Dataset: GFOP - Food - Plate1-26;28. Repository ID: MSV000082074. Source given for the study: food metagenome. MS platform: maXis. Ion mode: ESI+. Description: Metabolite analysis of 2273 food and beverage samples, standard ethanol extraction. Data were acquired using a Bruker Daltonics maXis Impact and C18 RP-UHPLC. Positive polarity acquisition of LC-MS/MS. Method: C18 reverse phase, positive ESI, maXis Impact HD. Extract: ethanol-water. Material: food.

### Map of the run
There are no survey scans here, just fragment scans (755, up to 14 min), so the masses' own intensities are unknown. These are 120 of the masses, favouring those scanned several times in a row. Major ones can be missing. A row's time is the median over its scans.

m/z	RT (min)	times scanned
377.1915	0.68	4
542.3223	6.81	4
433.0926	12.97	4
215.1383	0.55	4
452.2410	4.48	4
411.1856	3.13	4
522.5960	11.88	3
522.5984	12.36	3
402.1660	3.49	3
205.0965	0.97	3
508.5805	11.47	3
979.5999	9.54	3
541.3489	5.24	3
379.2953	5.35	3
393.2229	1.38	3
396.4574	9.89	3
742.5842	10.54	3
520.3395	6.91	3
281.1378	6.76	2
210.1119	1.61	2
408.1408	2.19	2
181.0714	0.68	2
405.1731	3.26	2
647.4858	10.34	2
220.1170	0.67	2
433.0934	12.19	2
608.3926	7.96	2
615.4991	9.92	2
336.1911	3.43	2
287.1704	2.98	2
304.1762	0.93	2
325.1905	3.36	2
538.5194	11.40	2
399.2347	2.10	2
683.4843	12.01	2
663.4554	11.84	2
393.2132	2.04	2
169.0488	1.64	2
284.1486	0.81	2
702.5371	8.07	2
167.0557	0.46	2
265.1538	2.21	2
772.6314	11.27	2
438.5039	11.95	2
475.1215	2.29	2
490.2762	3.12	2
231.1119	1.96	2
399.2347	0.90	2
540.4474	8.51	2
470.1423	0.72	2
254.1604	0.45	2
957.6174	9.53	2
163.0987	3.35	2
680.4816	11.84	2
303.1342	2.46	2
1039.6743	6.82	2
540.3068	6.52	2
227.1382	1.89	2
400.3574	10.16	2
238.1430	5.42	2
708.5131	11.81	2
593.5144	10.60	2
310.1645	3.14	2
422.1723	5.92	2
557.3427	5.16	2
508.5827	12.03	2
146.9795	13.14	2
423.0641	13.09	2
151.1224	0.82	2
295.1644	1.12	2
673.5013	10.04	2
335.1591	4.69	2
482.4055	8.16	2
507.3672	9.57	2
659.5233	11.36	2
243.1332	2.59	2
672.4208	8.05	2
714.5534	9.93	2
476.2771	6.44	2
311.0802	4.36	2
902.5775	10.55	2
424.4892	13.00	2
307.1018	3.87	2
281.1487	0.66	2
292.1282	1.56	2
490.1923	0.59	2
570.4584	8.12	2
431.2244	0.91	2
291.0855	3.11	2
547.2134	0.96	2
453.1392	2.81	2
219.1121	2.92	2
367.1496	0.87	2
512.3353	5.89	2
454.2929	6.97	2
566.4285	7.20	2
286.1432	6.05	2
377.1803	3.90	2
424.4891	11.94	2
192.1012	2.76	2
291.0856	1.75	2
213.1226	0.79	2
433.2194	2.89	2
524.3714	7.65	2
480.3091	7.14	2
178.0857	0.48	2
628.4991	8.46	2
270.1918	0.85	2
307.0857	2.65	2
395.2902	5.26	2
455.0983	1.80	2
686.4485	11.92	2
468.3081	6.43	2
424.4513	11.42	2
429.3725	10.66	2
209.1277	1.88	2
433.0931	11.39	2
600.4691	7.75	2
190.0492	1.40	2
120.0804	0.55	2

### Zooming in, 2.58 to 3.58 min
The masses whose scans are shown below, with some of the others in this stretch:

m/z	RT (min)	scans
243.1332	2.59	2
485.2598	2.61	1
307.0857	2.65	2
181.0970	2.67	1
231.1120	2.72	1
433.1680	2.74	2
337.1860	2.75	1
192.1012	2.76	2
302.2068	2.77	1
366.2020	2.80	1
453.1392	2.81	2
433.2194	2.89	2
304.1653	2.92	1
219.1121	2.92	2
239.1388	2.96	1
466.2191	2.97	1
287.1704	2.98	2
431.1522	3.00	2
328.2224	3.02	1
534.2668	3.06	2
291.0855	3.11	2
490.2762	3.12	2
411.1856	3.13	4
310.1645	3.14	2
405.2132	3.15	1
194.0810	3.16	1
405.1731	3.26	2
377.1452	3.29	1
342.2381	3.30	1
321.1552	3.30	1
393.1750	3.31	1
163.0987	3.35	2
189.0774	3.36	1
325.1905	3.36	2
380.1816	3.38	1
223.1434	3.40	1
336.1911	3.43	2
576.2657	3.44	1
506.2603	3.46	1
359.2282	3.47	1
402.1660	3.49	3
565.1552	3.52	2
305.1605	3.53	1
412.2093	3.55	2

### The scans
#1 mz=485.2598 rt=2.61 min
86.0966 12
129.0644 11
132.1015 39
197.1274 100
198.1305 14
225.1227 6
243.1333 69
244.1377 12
Best ion formula, uncertain: C22H37N4O8+.
Peaks: m/z 86.0966 C5H12N+ | m/z 129.0644 C5H9N2O2+ | m/z 132.1015 C6H14NO2+ | m/z 197.1274 C10H17N2O2+ | m/z 225.1227 C11H17N2O3+ | m/z 243.1333 C11H19N2O4+

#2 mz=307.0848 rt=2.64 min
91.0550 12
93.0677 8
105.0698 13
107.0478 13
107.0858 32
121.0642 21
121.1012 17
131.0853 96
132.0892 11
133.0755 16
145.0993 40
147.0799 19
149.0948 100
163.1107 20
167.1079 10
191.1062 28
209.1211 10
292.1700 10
Ion C12H19O7S+, likely [M+H]+ of C12H18O7S; structure open.
Structure candidates for C12H18O7S [M+H]+, most likely first: Sulfo jasmonate, O=C(O)CC1CCC(=O)C1CC=CCCOS(=O)(=O)O 0.30 | CC(C=CCC1C(=O)CCC1CC(=O)O)OS(=O)(=O)O 0.13 | other 0.57
Peaks: m/z 91.0550 C7H7+ | m/z 105.0698 C8H9+ | m/z 107.0478 C7H7O+ | m/z 107.0858 C8H11+ | m/z 121.0642 C8H9O+ | m/z 121.1012 C9H13+ | m/z 131.0853 C10H11+ | m/z 147.0799 C10H11O+ | m/z 149.0948 C10H13O+ | m/z 163.1107 C11H15O+

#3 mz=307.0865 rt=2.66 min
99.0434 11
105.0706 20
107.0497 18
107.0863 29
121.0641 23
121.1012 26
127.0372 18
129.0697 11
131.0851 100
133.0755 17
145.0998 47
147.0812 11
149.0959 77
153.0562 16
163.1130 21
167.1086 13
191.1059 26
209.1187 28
Ion C12H19O7S+, likely [M+H]+ of C12H18O7S; structure open.
Structure candidates for C12H18O7S [M+H]+, most likely first: Sulfo jasmonate, O=C(O)CC1CCC(=O)C1CC=CCCOS(=O)(=O)O 0.30 | CC(C=CCC1C(=O)CCC1CC(=O)O)OS(=O)(=O)O 0.13 | other 0.57
Peaks: m/z 99.0434 C5H7O2+ | m/z 105.0706 C8H9+ | m/z 107.0497 C7H7O+ | m/z 107.0863 C8H11+ | m/z 121.0641 C8H9O+ | m/z 121.1012 C9H13+ | m/z 127.0372 C6H7O3+ | m/z 129.0697 C10H9+ | m/z 131.0851 C10H11+ | m/z 145.0998 C11H13+ | m/z 147.0812 C10H11O+ | m/z 149.0959 C10H13O+ | m/z 153.0562 C5H13O3S+

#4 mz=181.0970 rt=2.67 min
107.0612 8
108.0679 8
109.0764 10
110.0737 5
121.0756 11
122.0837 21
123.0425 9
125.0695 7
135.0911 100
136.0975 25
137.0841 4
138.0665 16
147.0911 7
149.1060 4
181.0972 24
Composition C9H13N2O2+; not identified further.
Peaks: m/z 107.0612 C6H7N2+ loss of C3H6O2 | m/z 109.0764 C6H9N2+ loss of C3H4O2 | m/z 121.0756 C7H9N2+ loss of C2H4O2 | m/z 123.0425 C7H7O2+ loss of C2H6N2 | m/z 125.0695 C6H9N2O+ loss of C3H4O | m/z 135.0911 C8H11N2+ loss of CH2O2 | m/z 181.0972 C9H13N2O2+ precursor

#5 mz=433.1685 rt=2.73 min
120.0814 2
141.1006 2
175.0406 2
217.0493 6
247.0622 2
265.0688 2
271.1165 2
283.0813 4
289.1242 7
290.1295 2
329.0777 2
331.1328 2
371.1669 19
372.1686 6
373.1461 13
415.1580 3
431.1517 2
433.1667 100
Ion C17H30NaO11+, likely [M+Na]+ of C17H30O11; structure open.
Structure candidates for C17H30O11 [M+Na]+, most likely first: CC(O)CC(C)OC1OC(COC(=O)CC(C)(O)CC(=O)O)C(O)C(O)C1O (in silico) 0.11 | other 0.89
Peaks: m/z 217.0493 C12H9O4+ | m/z 289.1242 C11H22NaO7+ | m/z 331.1328 C13H24NaO8+ | m/z 371.1669 C16H28NaO8+ loss of CH2O3 | m/z 373.1461 C15H26NaO9+ loss of C2H4O2 | m/z 415.1580 C17H28NaO10+ loss of H2O | m/z 433.1667 C17H30NaO11+ precursor

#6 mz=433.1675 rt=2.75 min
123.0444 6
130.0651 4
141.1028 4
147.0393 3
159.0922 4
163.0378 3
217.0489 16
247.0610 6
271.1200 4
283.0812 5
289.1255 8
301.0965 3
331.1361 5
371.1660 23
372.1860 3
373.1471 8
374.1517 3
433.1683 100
Ion C17H30NaO11+, likely [M+Na]+ of C17H30O11; structure open. This scan alone may not settle the call.
Structure candidates for C17H30O11 [M+Na]+, most likely first: CC(O)CC(C)OC1OC(COC(=O)CC(C)(O)CC(=O)O)C(O)C(O)C1O (in silico) 0.10 | other 0.90
Peaks: m/z 123.0444 C7H7O2+ | m/z 163.0378 C9H7O3+ | m/z 217.0489 C12H9O4+ | m/z 371.1660 C16H28NaO8+ loss of CH2O3 | m/z 433.1683 C17H30NaO11+ precursor

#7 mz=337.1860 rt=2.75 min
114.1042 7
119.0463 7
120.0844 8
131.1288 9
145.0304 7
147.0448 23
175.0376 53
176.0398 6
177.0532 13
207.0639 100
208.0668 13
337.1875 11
[M+H]+ of C16H24N4O4: Sinapoylagmatine, COc1cc(C=CC(=O)NCCCCN=C(N)N)cc(OC)c1O, or an isomer much like it. Class: Cinnamic acids and derivatives.
Structure candidates for C16H24N4O4 [M+H]+, most likely first: Sinapoylagmatine, COc1cc(C=CC(=O)NCCCCN=C(N)N)cc(OC)c1O 0.33 | other 0.67
Peaks: m/z 131.1288 C5H15N4+ | m/z 147.0448 C9H7O2+ | m/z 175.0376 C10H7O3+ | m/z 177.0532 C10H9O3+ | m/z 207.0639 C11H11O4+ | m/z 337.1875 C16H25N4O4+ precursor

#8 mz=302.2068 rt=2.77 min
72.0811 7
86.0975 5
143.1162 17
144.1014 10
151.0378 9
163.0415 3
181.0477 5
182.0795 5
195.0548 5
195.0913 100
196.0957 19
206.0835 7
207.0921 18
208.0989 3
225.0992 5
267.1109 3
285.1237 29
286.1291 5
Ion C14H28N3O4+, likely [M+H]+ of C14H27N3O4; structure open. Much of the strong signal is not assigned to this ion.

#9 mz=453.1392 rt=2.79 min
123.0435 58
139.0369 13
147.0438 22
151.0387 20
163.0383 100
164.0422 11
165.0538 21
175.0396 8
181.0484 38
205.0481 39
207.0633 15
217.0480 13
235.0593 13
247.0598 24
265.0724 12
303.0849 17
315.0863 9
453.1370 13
Tentatively Catechin 6-C-glucoside, OCC1OC(c2c(O)cc3c(c2O)CC(O)C(c2ccc(O)c(O)c2)O3)C(O)C(O)C1O or a related isomer (C21H24O11, [M+H]+).
Structure candidates for C21H24O11 [M+H]+, most likely first: Catechin 6-C-glucoside, OCC1OC(c2c(O)cc3c(c2O)CC(O)C(c2ccc(O)c(O)c2)O3)C(O)C(O)C1O 0.19 | epicatechin 8-C-beta-D-glucopyranoside, OCC1OC(c2c(O)cc(O)c3c2OC(c2ccc(O)c(O)c2)C(O)C3)C(O)C(O)C1O 0.05 | other 0.76
Peaks: m/z 123.0435 C7H7O2+ | m/z 147.0438 C9H7O2+ | m/z 151.0387 C8H7O3+ | m/z 163.0383 C9H7O3+ | m/z 165.0538 C9H9O3+ | m/z 175.0396 C10H7O3+ | m/z 181.0484 C9H9O4+ | m/z 205.0481 C11H9O4+ | m/z 207.0633 C11H11O4+ | m/z 217.0480 C12H9O4+ | m/z 235.0593 C12H11O5+ | m/z 247.0598 C13H11O5+ | m/z 303.0849 C16H15O6+ | m/z 315.0863 C17H15O6+ | m/z 453.1370 C21H25O11+ precursor

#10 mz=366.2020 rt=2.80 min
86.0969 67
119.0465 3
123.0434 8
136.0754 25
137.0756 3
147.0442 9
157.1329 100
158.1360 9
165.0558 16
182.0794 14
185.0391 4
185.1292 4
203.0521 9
Ion C18H28N3O5+, likely [M+H]+ of C18H27N3O5; structure open.
Structure candidates for C18H27N3O5 [M+H]+, most likely first: Ile-Ala-Tyr, CCC(C)C(N)C(=O)NC(C)C(=O)NC(Cc1ccc(O)cc1)C(=O)O 0.07 | Leu-Ala-Tyr, CC(C)CC(N)C(=O)NC(C)C(=O)NC(Cc1ccc(O)cc1)C(=O)O 0.06 | other 0.87
Peaks: m/z 86.0969 C5H12N+ | m/z 123.0434 C7H7O2+ | m/z 136.0754 C8H10NO+ | m/z 147.0442 C9H7O2+ | m/z 157.1329 C8H17N2O+ | m/z 182.0794 C9H12NO3+ | m/z 185.1292 C9H17N2O2+

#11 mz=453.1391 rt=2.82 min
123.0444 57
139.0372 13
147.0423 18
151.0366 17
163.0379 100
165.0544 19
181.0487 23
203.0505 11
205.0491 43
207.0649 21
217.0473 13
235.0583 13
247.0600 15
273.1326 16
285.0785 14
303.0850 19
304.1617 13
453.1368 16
Tentatively Catechin 6-C-glucoside, OCC1OC(c2c(O)cc3c(c2O)CC(O)C(c2ccc(O)c(O)c2)O3)C(O)C(O)C1O or a related isomer (C21H24O11, [M+H]+). Class: Flavonoids.
Structure candidates for C21H24O11 [M+H]+, most likely first: Catechin 6-C-glucoside, OCC1OC(c2c(O)cc3c(c2O)CC(O)C(c2ccc(O)c(O)c2)O3)C(O)C(O)C1O 0.19 | epicatechin 8-C-beta-D-glucopyranoside, OCC1OC(c2c(O)cc(O)c3c2OC(c2ccc(O)c(O)c2)C(O)C3)C(O)C(O)C1O 0.05 | other 0.76
Peaks: m/z 123.0444 C7H7O2+ | m/z 139.0372 C7H7O3+ | m/z 147.0423 C9H7O2+ | m/z 163.0379 C9H7O3+ | m/z 165.0544 C9H9O3+ | m/z 181.0487 C9H9O4+ | m/z 205.0491 C11H9O4+ | m/z 207.0649 C11H11O4+ | m/z 217.0473 C12H9O4+ | m/z 235.0583 C12H11O5+ | m/z 247.0600 C13H11O5+ | m/z 273.1326 C13H21O6+ | m/z 285.0785 C9H17O10+ | m/z 303.0850 C16H15O6+ | m/z 453.1368 C21H25O11+ precursor

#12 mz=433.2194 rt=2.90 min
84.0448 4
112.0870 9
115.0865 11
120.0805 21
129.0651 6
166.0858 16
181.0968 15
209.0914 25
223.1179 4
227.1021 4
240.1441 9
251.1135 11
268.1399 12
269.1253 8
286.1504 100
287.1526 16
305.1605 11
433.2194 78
Ion C20H29N6O5+, likely [M+H]+ of C20H28N6O5; structure open.
Structure candidates, most likely first: N=C(N)NCCCC(NC(=O)C1CCC(=O)N1)C(=O)NC(Cc1ccccc1)C(=O)O as [M+H]+ (in silico) 0.14 | Glu-Arg-Phe, NC(N)=NCCCC(NC(=O)C(N)CCC(=O)O)C(=O)NC(Cc1ccccc1)C(=O)O as [M+H-H2O]+ 0.04 | other 0.82
Peaks: m/z 84.0448 C4H6NO+ | m/z 112.0870 C5H10N3+ | m/z 115.0865 C5H11N2O+ | m/z 120.0805 C8H10N+ | m/z 129.0651 C5H9N2O2+ | m/z 166.0858 C9H12NO2+ | m/z 181.0968 C9H13N2O2+ | m/z 209.0914 C10H13N2O3+ | m/z 223.1179 C10H15N4O2+ | m/z 240.1441 C10H18N5O2+ | m/z 251.1135 C11H15N4O3+ | m/z 268.1399 C11H18N5O3+ | m/z 286.1504 C11H20N5O4+ | m/z 305.1605 C15H21N4O3+ | m/z 433.2194 C20H29N6O5+ precursor

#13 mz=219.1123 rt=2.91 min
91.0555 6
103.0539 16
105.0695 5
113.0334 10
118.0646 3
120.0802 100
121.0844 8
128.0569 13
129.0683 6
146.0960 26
Ion C12H15N2O2+, likely [M+H]+ of C12H14N2O2; structure open.
Structure candidates for C12H14N2O2 [M+H]+, most likely first: Cyclo(L-Phe-Ala), CC1NC(=O)C(Cc2ccccc2)NC1=O 0.45 | other 0.55
Peaks: m/z 103.0539 C8H7+ | m/z 105.0695 C8H9+ | m/z 113.0334 C4H5N2O2+ | m/z 120.0802 C8H10N+ loss of C4H5NO2 | m/z 129.0683 C10H9+ loss of C2H6N2O2 | m/z 146.0960 C10H12N+ loss of C2H3NO2

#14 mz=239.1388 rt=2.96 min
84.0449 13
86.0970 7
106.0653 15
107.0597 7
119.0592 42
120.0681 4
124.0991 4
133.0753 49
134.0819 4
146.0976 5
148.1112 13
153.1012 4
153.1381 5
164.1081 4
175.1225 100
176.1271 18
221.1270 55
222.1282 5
Ion C12H19N2O3+, likely [M+H]+ of C12H18N2O3; structure open.
Peaks: m/z 84.0449 C4H6NO+ | m/z 86.0970 C5H12N+ | m/z 106.0653 C7H8N+ | m/z 107.0597 C6H7N2+ | m/z 119.0592 C7H7N2+ | m/z 133.0753 C8H9N2+ | m/z 148.1112 C10H14N+ loss of C2H5NO3 | m/z 153.1012 C8H13N2O+ loss of C4H6O2 | m/z 153.1381 C9H17N2+ loss of C3H2O3 | m/z 175.1225 C11H15N2+ loss of CH2O2 + H2O | m/z 221.1270 C12H17N2O2+ loss of H2O

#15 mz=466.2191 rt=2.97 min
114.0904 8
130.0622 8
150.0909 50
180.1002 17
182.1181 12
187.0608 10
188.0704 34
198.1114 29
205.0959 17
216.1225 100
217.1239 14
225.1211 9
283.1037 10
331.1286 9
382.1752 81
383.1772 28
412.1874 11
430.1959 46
Ion C22H32N3O8+, likely [M+H]+ of C22H31N3O8; structure open. Class: Carboxylic acids and derivatives.
Structure candidates for C22H31N3O8 [M+H]+, most likely first: CC(C)C(NCC(=O)C(O)C(O)C(O)CO)C(=O)NC(Cc1c[nH]c2ccccc12)C(=O)O (in silico) 0.12 | CC(C)C(NCC1(O)OC(CO)C(O)C1O)C(=O)NC(Cc1c[nH]c2ccccc12)C(=O)O (in silico) 0.07 | other 0.81
Peaks: m/z 114.0904 C6H12NO+ | m/z 150.0909 C9H12NO+ | m/z 180.1002 C10H14NO2+ | m/z 182.1181 C10H16NO2+ | m/z 187.0608 C8H11O5+ | m/z 188.0704 C11H10NO2+ | m/z 198.1114 C10H16NO3+ | m/z 205.0959 C11H13N2O2+ | m/z 216.1225 C10H18NO4+ | m/z 225.1211 C11H17N2O3+ | m/z 331.1286 C17H19N2O5+ | m/z 382.1752 C21H24N3O4+ | m/z 412.1874 C22H26N3O5+ loss of 3 H2O | m/z 430.1959 C22H28N3O6+ loss of 2 H2O

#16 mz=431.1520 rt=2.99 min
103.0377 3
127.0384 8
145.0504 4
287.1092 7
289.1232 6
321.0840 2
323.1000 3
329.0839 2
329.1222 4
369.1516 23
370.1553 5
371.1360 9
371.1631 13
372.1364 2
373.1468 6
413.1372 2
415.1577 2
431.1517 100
Ion C17H28NaO11+, likely [M+Na]+ of C17H28O11; structure open.
Peaks: m/z 103.0377 C4H7O3+ | m/z 127.0384 C6H7O3+ | m/z 145.0504 C6H9O4+ | m/z 289.1232 C11H22NaO7+ | m/z 369.1516 C16H26NaO8+ loss of CH2O3 | m/z 413.1372 C17H26NaO10+ loss of H2O | m/z 431.1517 C17H28NaO11+ precursor

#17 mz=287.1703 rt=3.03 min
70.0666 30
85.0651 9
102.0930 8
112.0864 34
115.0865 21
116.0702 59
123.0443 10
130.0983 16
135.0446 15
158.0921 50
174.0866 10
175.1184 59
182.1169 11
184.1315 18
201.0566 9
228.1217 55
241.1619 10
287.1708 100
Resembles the [M+H]+ spectrum of Arg-C5:0 (CCCCC(=O)NC(CCCN=C(N)N)C(=O)O, m/z 259.1765); the precursor differs by +CO. Likely C12H22N4O4, observed as [M+H]+. Treat the relationship as a lead only.
Peaks: m/z 85.0651 C5H9O+ | m/z 112.0864 C5H10N3+ | m/z 115.0865 C5H11N2O+ | m/z 116.0702 C5H10NO2+ | m/z 158.0921 C6H12N3O2+ | m/z 175.1184 C6H15N4O2+ | m/z 182.1169 C10H16NO2+ | m/z 228.1217 C11H18NO4+ loss of CH5N3 | m/z 287.1708 C12H23N4O4+ precursor

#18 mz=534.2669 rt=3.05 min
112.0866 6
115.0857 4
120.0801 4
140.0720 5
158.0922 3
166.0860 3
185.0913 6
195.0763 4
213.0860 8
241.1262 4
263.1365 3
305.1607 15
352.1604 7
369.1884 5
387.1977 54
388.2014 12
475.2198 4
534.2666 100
Ion C24H36N7O7+, likely [M+H]+ of C24H35N7O7; structure open.
Structure candidates for C24H35N7O7 [M+H]+, most likely first: CC(O)C(NC(=O)C1CCC(=O)N1)C(=O)NC(CCCNC(=N)N)C(=O)NC(Cc1ccccc1)C(=O)O (in silico) 0.17 | other 0.83
Peaks: m/z 112.0866 C5H10N3+ | m/z 115.0857 C5H11N2O+ | m/z 120.0801 C8H10N+ | m/z 158.0922 C6H12N3O2+ | m/z 166.0860 C9H12NO2+ | m/z 185.0913 C8H13N2O3+ | m/z 195.0763 C9H11N2O3+ | m/z 352.1604 C15H22N5O5+ | m/z 387.1977 C15H27N6O6+ | m/z 475.2198 C23H31N4O7+ loss of CH5N3 | m/z 534.2666 C24H36N7O7+ precursor

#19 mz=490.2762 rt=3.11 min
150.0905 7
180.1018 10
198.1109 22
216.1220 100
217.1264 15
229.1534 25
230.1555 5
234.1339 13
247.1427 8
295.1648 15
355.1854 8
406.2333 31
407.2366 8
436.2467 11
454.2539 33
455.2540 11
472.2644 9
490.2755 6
Ion C22H40N3O9+, likely [M+H]+ of C22H39N3O9; structure open. Class: Carboxylic acids and derivatives.
Structure candidates for C22H39N3O9 [M+H]+, most likely first: CC(C)CC(NC(=O)C1CCCN1C(=O)C(NCC(=O)C(O)C(O)C(O)CO)C(C)C)C(=O)O (in silico) 0.06 | CCC(C)C(NC(=O)C1CCCN1C(=O)C(NCC(=O)C(O)C(O)C(O)CO)C(C)C)C(=O)O (in silico) 0.05 | other 0.89
Peaks: m/z 150.0905 C9H12NO+ | m/z 180.1018 C10H14NO2+ | m/z 198.1109 C10H16NO3+ | m/z 216.1220 C10H18NO4+ | m/z 229.1534 C11H21N2O3+ | m/z 234.1339 C10H20NO5+ | m/z 247.1427 C14H19N2O2+ | m/z 295.1648 C15H23N2O4+ | m/z 355.1854 C17H27N2O6+ | m/z 406.2333 C21H32N3O5+ | m/z 436.2467 C22H34N3O6+ loss of 3 H2O | m/z 454.2539 C22H36N3O7+ loss of 2 H2O | m/z 472.2644 C22H38N3O8+ loss of H2O | m/z 490.2755 C22H40N3O9+ precursor

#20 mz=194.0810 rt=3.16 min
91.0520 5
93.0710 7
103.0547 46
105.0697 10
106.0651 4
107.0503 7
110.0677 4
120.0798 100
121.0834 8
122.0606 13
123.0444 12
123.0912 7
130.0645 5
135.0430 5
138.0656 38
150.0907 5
Tentatively N-Formyl-phenylalanine, O=CNC(Cc1ccccc1)C(=O)O (C10H11NO3, [M+H]+).
Structure candidates for C10H11NO3 [M+H]+, most likely first: N-Formyl-phenylalanine, O=CNC(Cc1ccccc1)C(=O)O 0.64 | (2-formamido-1-phenylethyl) formate, O=CNCC(OC=O)c1ccccc1 0.03 | other 0.33
Peaks: m/z 93.0710 C7H9+ | m/z 103.0547 C8H7+ loss of C2H5NO3 | m/z 105.0697 C8H9+ loss of C2H3NO3 | m/z 107.0503 C7H7O+ loss of C3H5NO2 | m/z 120.0798 C8H10N+ loss of C2H2O3 | m/z 122.0606 C7H8NO+ loss of C3H4O2 | m/z 123.0444 C7H7O2+ loss of C3H5NO | m/z 130.0645 C9H8N+ loss of CH2O2 + H2O | m/z 135.0430 C8H7O2+ loss of C2H5NO | m/z 150.0907 C9H12NO+ loss of CO2

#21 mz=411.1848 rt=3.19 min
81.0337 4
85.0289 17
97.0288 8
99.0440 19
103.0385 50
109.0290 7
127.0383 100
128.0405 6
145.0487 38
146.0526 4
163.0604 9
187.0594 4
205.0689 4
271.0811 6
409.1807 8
Ion C17H31O11+, likely [M+H]+ of C17H30O11; structure open. Class: Saccharolipids.
Structure candidates for C17H30O11 [M+H]+, most likely first: CC(O)CC(C)OC1OC(COC(=O)CC(C)(O)CC(=O)O)C(O)C(O)C1O (in silico) 0.13 | other 0.87
Peaks: m/z 85.0289 C4H5O2+ | m/z 97.0288 C5H5O2+ | m/z 99.0440 C5H7O2+ | m/z 103.0385 C4H7O3+ | m/z 109.0290 C6H5O2+ | m/z 127.0383 C6H7O3+ | m/z 145.0487 C6H9O4+ | m/z 163.0604 C6H11O5+

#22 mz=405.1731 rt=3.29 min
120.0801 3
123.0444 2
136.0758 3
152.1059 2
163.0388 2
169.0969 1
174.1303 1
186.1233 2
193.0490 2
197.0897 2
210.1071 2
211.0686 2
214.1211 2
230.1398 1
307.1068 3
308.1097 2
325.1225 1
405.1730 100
Best ion formula, uncertain: C17H26N4NaO6+. Another ion of the same compound would help confirm this.
Peaks: m/z 120.0801 C8H10N+ | m/z 123.0444 C7H7O2+ | m/z 136.0758 C8H10NO+ | m/z 152.1059 C9H14NO+ | m/z 163.0388 C9H7O3+ | m/z 197.0897 C7H14N2NaO3+ | m/z 210.1071 C6H16N3O5+ | m/z 211.0686 C7H12N2NaO4+ | m/z 230.1398 C11H20NO4+ | m/z 405.1730 C17H26N4NaO6+ precursor

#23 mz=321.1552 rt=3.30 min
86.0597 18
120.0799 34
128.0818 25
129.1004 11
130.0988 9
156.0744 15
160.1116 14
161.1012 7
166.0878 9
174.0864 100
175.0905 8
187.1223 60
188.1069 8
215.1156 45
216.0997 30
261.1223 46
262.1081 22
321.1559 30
Ion C15H21N4O4+, likely [M+H]+ of C15H20N4O4; structure open.
Structure candidates for C15H20N4O4 [M+H]+, most likely first: NC(N)=NCCCC(=O)C(=O)NC(Cc1ccccc1)C(=O)O (in silico) 0.17 | other 0.83
Peaks: m/z 86.0597 C4H8NO+ | m/z 120.0799 C8H10N+ | m/z 128.0818 C5H10N3O+ | m/z 129.1004 C6H13N2O+ | m/z 160.1116 C11H14N+ | m/z 174.0864 C6H12N3O3+ | m/z 187.1223 C12H15N2+ | m/z 188.1069 C12H14NO+ | m/z 215.1156 C13H15N2O+ | m/z 261.1223 C14H17N2O3+ loss of CH4N2O | m/z 262.1081 C14H16NO4+ loss of CH5N3 | m/z 321.1559 C15H21N4O4+ precursor

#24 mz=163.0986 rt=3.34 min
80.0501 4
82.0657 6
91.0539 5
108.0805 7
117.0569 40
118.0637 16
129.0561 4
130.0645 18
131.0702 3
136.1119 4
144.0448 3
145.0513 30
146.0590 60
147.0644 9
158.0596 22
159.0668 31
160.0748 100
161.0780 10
Candidate ion formulas, none certain: C8H11N4+ 0.15. Neutral losses: C2H6O to 117.0569. Small ions: 108.0805 C7H10N+, 91.0539 C7H7+, 82.0657 C5H8N+.

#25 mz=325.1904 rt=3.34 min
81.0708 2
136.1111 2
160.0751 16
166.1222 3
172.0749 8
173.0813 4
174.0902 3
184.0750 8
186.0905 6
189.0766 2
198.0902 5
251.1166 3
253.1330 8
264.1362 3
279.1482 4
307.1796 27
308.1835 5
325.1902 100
[M+H]+, C20H24N2O2, C=CC1CN2CCC1CC2C(O)c1ccnc2ccc(OC)cc12, Quinidine [level 2].
Peaks: m/z 136.1111 C9H14N+ (piece *C1CC2CCN1CC2C=C) | m/z 160.0751 C10H10NO+ | m/z 166.1222 C10H16NO+ | m/z 172.0749 C11H10NO+ | m/z 174.0902 C11H12NO+ | m/z 184.0750 C12H10NO+ | m/z 186.0905 C12H12NO+ | m/z 198.0902 C13H12NO+ | m/z 251.1166 C16H15N2O+ loss of C4H10O | m/z 253.1330 C16H17N2O+ loss of C4H8O | m/z 264.1362 C18H18NO+ loss of C2H7NO | m/z 279.1482 C18H19N2O+ loss of C2H6O | m/z 307.1796 C20H23N2O+ loss of H2O | m/z 325.1902 C20H25N2O2+ precursor

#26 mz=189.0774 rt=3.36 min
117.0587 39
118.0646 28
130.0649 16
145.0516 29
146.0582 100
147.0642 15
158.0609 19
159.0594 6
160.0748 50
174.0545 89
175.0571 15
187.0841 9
Candidate ion formulas, none certain: C9H9N4O+ 0.49. Small ions: 130.0649 C9H8N+, 118.0646 C8H8N+.

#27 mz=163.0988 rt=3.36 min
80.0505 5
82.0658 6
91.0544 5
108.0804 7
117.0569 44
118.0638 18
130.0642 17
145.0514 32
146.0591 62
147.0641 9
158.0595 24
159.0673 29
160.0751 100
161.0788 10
Candidate ion formulas, none certain: C8H11N4+ 0.12. Neutral losses: C2H6O to 117.0569. Small ions: 108.0804 C7H10N+, 91.0544 C7H7+, 82.0658 C5H8N+.

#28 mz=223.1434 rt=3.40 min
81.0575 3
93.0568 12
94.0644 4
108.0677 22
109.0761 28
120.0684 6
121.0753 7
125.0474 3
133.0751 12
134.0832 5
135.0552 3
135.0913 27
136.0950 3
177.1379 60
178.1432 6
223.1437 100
Composition C12H19N2O2+; not identified further. Class: Carboxylic acids and derivatives.
Peaks: m/z 94.0644 C6H8N+ | m/z 109.0761 C6H9N2+ | m/z 121.0753 C7H9N2+ | m/z 133.0751 C8H9N2+ loss of C4H10O2 | m/z 135.0552 C7H7N2O+ loss of C5H12O | m/z 135.0913 C8H11N2+ loss of C4H8O2 | m/z 177.1379 C11H17N2+ loss of CH2O2 | m/z 223.1437 C12H19N2O2+ precursor

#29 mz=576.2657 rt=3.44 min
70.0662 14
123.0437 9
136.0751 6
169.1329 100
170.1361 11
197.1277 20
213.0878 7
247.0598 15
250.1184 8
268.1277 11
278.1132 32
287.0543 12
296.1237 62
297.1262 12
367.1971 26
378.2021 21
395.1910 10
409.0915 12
Ion C27H38N5O9+, likely [M+H]+ of C27H37N5O9; structure open.
Structure candidates for C27H37N5O9 [M+H]+, most likely first: CC(C)C(NC(=O)C1CCCN1C(=O)C(CO)NC(=O)C1CCC(=O)N1)C(=O)NC(Cc1ccc(O)cc1)C(=O)O (in silico) 0.11 | other 0.89
Peaks: m/z 70.0662 C4H8N+ | m/z 123.0437 C7H7O2+ | m/z 136.0751 C8H10NO+ | m/z 169.1329 C9H17N2O+ | m/z 197.1277 C10H17N2O2+ | m/z 213.0878 C9H13N2O4+ | m/z 250.1184 C12H16N3O3+ | m/z 268.1277 C12H18N3O4+ | m/z 278.1132 C13H16N3O4+ | m/z 296.1237 C13H18N3O5+ | m/z 395.1910 C18H27N4O6+

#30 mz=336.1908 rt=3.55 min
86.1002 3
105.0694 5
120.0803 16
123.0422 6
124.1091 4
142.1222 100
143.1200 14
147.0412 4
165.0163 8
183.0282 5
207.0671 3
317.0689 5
Tentatively Ala-Val-Phe, CC(N)C(=O)NC(C(=O)NC(Cc1ccccc1)C(=O)O)C(C)C or a related isomer (C17H25N3O4, [M+H]+). This scan alone may not settle the call.
Structure candidates for C17H25N3O4 [M+H]+, most likely first: Ala-Val-Phe, CC(N)C(=O)NC(C(=O)NC(Cc1ccccc1)C(=O)O)C(C)C 0.20 | Val-Ala-Phe, CC(NC(=O)C(N)C(C)C)C(=O)NC(Cc1ccccc1)C(=O)O 0.06 | other 0.74
Peaks: m/z 105.0694 C8H9+ | m/z 120.0803 C8H10N+ | m/z 142.1222 C8H16NO+

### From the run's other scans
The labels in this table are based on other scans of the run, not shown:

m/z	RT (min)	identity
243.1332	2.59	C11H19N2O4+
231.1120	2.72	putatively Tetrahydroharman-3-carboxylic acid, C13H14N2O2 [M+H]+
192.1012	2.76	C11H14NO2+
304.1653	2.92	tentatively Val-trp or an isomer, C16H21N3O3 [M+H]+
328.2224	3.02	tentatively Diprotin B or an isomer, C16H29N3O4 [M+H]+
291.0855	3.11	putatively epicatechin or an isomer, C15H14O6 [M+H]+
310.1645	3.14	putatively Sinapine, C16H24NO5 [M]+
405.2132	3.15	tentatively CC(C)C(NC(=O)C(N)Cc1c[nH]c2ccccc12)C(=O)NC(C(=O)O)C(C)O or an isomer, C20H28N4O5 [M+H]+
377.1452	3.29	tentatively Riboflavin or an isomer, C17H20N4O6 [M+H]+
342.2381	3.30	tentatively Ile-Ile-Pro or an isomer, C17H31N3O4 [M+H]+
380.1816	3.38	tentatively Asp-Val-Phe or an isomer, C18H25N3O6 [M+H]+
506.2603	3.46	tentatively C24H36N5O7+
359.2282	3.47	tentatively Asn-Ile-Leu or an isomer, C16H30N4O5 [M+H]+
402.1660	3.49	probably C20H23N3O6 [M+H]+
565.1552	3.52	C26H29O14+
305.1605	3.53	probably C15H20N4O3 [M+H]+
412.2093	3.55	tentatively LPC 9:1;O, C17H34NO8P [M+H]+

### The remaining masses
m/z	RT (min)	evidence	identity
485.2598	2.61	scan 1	tentatively C22H37N4O8+
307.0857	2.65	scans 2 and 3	probably C12H18O7S [M+H]+
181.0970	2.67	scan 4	C9H13N2O2+
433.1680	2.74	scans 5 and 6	probably C17H30O11 [M+Na]+
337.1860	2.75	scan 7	Sinapoylagmatine or an isomer, C16H24N4O4 [M+H]+
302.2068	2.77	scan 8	probably C14H27N3O4 [M+H]+ (the spectrum may be mixed)
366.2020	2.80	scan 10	probably C18H27N3O5 [M+H]+
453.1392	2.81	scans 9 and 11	tentatively Catechin 6-C-glucoside or an isomer, C21H24O11 [M+H]+
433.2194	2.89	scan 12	probably C20H28N6O5 [M+H]+
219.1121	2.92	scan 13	probably C12H14N2O2 [M+H]+
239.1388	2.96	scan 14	probably C12H18N2O3 [M+H]+
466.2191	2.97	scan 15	probably C22H31N3O8 [M+H]+
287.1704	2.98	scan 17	probably C12H22N4O4 [M+H]+
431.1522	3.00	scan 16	probably C17H28O11 [M+Na]+
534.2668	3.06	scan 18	probably C24H35N7O7 [M+H]+
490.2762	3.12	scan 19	probably C22H39N3O9 [M+H]+
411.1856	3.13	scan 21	probably C17H30O11 [M+H]+
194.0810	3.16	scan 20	tentatively N-Formyl-phenylalanine, C10H11NO3 [M+H]+
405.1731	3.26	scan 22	tentatively C17H26N4NaO6+
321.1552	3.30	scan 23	probably C15H20N4O4 [M+H]+
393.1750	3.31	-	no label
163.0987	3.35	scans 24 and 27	no label
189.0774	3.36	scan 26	no label
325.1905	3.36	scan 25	putatively Quinidine, C20H24N2O2 [M+H]+
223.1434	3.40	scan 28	C12H19N2O2+
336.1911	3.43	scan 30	tentatively Ala-Val-Phe or an isomer, C17H25N3O4 [M+H]+
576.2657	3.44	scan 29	probably C27H37N5O9 [M+H]+